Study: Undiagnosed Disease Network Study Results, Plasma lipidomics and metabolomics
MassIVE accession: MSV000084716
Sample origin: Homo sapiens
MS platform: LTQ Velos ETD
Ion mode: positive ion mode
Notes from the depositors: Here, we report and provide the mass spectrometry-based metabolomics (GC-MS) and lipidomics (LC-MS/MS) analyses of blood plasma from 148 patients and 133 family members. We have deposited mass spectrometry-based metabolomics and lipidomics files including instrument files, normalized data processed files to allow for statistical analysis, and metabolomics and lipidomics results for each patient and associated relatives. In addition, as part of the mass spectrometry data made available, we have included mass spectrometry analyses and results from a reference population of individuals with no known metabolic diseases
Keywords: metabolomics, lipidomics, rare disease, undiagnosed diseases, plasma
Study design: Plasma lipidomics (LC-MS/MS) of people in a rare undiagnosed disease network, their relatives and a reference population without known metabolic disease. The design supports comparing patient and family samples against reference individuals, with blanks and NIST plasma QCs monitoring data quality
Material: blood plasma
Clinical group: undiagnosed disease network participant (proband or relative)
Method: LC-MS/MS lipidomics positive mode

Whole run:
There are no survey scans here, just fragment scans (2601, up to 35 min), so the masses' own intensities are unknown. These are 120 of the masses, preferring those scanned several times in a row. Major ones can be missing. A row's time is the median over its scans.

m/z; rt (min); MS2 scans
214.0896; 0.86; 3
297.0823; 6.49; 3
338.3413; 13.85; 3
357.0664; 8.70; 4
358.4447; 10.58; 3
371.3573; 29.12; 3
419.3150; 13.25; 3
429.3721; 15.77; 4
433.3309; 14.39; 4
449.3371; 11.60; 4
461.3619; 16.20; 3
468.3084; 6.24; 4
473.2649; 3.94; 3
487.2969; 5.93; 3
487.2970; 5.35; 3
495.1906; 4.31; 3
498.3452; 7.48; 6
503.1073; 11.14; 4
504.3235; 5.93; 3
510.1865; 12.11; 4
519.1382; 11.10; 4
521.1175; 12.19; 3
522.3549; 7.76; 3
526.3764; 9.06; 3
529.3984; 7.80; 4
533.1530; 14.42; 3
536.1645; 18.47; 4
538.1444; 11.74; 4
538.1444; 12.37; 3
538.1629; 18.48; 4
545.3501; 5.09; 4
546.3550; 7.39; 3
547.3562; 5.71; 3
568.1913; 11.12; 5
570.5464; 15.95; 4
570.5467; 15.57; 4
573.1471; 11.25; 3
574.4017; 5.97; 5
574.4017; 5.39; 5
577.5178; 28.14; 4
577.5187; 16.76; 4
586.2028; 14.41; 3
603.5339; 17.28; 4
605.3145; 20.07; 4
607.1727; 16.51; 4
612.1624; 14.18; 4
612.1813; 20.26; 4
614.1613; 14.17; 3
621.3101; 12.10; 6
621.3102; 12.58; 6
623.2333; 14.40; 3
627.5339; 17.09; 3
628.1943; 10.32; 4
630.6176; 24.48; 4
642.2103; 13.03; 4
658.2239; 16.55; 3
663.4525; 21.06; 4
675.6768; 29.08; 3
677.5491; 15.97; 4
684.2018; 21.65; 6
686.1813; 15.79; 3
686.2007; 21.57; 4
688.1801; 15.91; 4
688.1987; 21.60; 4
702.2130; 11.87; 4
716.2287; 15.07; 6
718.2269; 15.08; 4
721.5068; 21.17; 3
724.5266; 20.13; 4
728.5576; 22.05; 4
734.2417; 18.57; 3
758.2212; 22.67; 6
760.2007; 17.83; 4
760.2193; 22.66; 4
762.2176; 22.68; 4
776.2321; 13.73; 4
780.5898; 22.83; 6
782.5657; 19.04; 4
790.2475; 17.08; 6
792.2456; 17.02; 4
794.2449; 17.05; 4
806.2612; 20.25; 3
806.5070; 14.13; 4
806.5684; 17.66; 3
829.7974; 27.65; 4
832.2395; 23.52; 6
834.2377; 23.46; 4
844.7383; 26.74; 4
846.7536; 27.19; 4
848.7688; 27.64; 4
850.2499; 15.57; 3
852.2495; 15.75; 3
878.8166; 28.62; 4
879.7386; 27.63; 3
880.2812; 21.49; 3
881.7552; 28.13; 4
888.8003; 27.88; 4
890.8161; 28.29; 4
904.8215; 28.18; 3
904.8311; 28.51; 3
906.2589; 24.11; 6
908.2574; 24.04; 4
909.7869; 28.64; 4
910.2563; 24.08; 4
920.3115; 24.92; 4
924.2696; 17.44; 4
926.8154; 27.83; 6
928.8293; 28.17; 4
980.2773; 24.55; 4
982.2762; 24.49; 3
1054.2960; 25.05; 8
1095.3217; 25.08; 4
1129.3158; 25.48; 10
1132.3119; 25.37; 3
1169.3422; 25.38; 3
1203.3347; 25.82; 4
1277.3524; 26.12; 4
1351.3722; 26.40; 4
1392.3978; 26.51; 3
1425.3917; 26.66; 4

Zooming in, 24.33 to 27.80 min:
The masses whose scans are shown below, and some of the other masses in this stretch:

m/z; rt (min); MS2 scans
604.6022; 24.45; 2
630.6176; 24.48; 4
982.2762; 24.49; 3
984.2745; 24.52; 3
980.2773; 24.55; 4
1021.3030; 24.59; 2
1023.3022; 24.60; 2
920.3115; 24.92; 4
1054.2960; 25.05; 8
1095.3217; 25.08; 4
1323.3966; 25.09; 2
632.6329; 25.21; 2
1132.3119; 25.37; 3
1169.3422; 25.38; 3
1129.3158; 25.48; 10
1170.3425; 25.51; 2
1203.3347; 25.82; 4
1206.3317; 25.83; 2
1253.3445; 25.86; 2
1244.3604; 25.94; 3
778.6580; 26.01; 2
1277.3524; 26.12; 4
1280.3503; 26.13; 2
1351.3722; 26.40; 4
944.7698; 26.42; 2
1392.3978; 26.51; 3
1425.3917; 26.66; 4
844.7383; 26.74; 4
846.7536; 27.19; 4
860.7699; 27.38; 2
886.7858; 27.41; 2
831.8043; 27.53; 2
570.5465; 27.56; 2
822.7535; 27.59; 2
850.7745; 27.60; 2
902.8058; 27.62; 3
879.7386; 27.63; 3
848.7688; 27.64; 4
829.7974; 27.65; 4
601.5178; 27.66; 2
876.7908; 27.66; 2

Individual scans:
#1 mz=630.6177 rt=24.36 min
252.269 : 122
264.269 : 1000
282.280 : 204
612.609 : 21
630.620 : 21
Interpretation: A weak lead: Cer 42:2;O2, C42H81NO3, [M+H-H2O]+. (p = 0.67).
Peak assignments:
- 630.620 precursor
- 282.280 C18H36NO+
- 264.269 C18H34N+
- 252.269 C17H34N+

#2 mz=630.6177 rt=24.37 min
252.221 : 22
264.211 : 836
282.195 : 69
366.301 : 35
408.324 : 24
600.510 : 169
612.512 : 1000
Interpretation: Composition C42H80NO2+; not identified further. A better scan would help confirm this. Much of the strong signal is not assigned to this ion.

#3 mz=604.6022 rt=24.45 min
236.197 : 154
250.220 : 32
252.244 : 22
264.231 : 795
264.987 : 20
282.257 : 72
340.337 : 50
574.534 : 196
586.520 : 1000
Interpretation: Composition C40H78NO2+; not identified further. A better scan would help confirm this. Much of the strong signal is not assigned to this ion.

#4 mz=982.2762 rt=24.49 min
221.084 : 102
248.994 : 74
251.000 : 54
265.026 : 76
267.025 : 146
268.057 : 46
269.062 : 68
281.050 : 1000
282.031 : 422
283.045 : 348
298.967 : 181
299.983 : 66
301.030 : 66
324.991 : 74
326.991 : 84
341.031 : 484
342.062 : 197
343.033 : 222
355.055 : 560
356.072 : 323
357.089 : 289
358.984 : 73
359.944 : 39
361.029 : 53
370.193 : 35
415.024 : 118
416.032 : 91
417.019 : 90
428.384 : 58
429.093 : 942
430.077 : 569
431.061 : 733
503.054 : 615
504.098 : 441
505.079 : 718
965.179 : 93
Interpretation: Reads as siloxane background ion. A better scan would help confirm this. (p = 0.93)

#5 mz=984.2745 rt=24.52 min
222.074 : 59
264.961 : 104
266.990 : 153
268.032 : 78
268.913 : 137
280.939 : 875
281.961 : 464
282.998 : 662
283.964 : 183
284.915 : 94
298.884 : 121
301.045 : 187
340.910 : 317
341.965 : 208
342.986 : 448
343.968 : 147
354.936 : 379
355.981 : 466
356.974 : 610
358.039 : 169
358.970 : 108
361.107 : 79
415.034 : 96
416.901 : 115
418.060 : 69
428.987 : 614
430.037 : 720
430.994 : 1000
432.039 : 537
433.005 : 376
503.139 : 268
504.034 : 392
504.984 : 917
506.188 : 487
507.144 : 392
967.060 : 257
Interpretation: Reads as siloxane background ion. A better scan would help confirm this. (p = 0.93)

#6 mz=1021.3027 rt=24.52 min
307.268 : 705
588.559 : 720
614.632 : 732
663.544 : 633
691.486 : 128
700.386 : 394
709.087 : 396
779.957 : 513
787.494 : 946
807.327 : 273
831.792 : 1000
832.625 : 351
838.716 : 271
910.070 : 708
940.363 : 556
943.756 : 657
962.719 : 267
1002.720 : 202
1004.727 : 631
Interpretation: Ion formula probably C47H54N2NaO22+. Another ion of the same compound would help confirm this. Much of the strong signal is not assigned to this ion.

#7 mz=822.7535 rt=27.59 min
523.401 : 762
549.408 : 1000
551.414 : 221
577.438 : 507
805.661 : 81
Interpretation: Ion formula probably C51H100NO6+. Much of the strong signal is not assigned to this ion.

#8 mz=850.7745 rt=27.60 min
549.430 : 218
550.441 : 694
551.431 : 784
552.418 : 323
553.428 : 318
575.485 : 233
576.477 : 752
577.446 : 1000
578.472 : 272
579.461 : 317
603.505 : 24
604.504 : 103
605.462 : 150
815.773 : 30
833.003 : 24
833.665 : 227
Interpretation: Ion formula probably C53H102NO6+. The selected precursor is its M+2 isotope peak.

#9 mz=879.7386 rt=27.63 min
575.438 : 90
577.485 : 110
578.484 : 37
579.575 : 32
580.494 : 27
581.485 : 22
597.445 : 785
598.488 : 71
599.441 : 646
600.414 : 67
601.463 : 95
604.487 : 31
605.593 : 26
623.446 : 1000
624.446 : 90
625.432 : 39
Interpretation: Composition C55H100NaO6+; not identified further. A better scan would help confirm this.

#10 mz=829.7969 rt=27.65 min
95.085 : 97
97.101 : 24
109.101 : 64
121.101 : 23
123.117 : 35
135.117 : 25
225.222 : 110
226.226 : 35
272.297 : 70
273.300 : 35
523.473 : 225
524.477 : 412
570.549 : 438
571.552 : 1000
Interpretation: Low-mass fragments fit 109.101 C8H13+, 95.085 C7H11+.

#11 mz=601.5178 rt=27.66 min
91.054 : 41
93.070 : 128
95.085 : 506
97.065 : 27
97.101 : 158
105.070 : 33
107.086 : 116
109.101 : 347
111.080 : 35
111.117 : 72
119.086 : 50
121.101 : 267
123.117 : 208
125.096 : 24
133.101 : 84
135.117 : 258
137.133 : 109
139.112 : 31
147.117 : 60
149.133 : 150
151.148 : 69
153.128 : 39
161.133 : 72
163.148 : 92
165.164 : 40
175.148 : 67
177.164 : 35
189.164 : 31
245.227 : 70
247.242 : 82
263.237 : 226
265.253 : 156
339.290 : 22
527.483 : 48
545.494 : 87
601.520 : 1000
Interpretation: Ion formula probably C39H69O4+. (p = 0.85).
Peak assignments:
- 601.520 precursor
- 545.494 C36H65O3+
- 527.483 C36H63O2+
- 339.290 C21H39O3+
- 265.253 C18H33O+
- 263.237 C18H31O+
- 247.242 C18H31+
- 245.227 C18H29+
- 189.164 C14H21+
- 177.164 C13H21+
- 175.148 C13H19+
- 165.164 C12H21+
- 163.148 C12H19+
- 161.133 C12H17+
- 153.128 C10H17O+
- 151.148 C11H19+
- 149.133 C11H17+
- 147.117 C11H15+
- 139.112 C9H15O+
- 137.133 C10H17+
- 135.117 C10H15+
- 133.101 C10H13+
- 125.096 C8H13O+
- 123.117 C9H15+
- 121.101 C9H13+
- 119.086 C9H11+
- 111.117 C8H15+
- 111.080 C7H11O+
- 109.101 C8H13+
- 107.086 C8H11+
- 105.070 C8H9+
- 97.101 C7H13+
- 97.065 C6H9O+
- 95.085 C7H11+
- 93.070 C7H9+
- 91.054 C7H7+

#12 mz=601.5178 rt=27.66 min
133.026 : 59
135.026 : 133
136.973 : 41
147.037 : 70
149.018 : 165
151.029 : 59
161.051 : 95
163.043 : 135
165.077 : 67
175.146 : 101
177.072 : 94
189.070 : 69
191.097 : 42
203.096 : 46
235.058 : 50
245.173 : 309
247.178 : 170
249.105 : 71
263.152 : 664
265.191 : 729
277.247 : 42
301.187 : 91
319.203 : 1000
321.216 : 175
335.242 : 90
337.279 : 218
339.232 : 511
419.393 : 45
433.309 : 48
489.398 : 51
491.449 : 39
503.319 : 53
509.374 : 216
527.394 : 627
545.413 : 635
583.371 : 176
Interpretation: Ion formula probably C39H69O4+. A better scan would help confirm this. Much of the strong signal is not assigned to this ion.

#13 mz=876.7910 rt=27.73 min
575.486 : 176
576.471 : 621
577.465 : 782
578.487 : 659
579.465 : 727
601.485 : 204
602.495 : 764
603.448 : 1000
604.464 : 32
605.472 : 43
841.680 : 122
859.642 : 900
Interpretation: Ion formula probably C55H104NO6+. The selected precursor is its M+2 isotope peak.

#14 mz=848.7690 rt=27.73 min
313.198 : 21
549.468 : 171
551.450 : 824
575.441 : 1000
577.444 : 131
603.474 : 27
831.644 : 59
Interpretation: Ion formula probably C53H102NO6+. A better scan would help confirm this. Much of the strong signal is not assigned to this ion.

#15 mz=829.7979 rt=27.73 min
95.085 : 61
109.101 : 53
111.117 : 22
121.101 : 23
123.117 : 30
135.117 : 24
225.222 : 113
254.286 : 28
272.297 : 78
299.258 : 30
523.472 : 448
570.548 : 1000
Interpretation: Low-mass fragments fit 109.101 C8H13+, 95.085 C7H11+.

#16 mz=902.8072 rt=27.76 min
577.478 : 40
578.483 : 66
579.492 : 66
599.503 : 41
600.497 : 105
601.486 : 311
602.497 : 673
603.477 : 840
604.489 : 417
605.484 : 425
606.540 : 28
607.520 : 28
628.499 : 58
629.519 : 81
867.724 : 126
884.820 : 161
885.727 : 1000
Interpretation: Ion formula probably C57H106NO6+. The selected precursor is its M+2 isotope peak.

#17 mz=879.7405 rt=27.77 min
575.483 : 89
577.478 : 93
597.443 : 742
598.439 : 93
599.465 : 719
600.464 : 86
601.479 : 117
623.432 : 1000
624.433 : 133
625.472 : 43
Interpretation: Composition C55H100NaO6+; not identified further. Another ion of the same compound would help confirm this.

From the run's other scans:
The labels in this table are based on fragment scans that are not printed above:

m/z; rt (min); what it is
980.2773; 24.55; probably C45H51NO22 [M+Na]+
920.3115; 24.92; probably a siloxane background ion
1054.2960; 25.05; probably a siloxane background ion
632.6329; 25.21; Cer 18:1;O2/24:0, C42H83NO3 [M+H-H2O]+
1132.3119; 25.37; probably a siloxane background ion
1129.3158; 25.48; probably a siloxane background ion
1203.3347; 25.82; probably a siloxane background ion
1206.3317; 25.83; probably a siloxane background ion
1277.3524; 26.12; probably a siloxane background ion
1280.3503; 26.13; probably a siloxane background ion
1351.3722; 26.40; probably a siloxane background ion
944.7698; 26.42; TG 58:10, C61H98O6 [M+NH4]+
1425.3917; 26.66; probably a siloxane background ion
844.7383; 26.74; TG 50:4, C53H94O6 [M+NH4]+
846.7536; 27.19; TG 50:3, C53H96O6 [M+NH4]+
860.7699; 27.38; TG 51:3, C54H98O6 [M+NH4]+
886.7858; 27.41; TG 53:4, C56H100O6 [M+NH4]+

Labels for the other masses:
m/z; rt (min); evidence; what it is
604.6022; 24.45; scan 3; probably C40H78NO2+ (the spectrum may be mixed)
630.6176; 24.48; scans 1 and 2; tentatively Cer 42:2;O2, C42H81NO3 [M+H-H2O]+
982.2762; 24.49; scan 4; probably a siloxane background ion
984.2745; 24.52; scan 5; probably a siloxane background ion
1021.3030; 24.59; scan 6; tentatively C47H54N2NaO22+ (the spectrum may be mixed)
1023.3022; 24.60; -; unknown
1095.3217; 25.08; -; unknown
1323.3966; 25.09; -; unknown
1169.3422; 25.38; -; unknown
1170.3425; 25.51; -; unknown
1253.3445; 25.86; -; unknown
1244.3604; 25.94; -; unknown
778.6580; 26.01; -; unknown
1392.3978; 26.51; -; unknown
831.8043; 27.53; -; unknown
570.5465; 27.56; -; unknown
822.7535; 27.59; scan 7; tentatively C51H100NO6+ (the spectrum may be mixed)
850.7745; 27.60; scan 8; perhaps an isotope peak of C53H102NO6+
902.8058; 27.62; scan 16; perhaps an isotope peak of C57H106NO6+
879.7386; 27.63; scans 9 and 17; probably C55H100NaO6+
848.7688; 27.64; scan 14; tentatively C53H102NO6+ (the spectrum may be mixed)
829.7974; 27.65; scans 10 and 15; unknown
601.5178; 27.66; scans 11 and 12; tentatively C39H69O4+
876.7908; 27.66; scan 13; perhaps an isotope peak of C55H104NO6+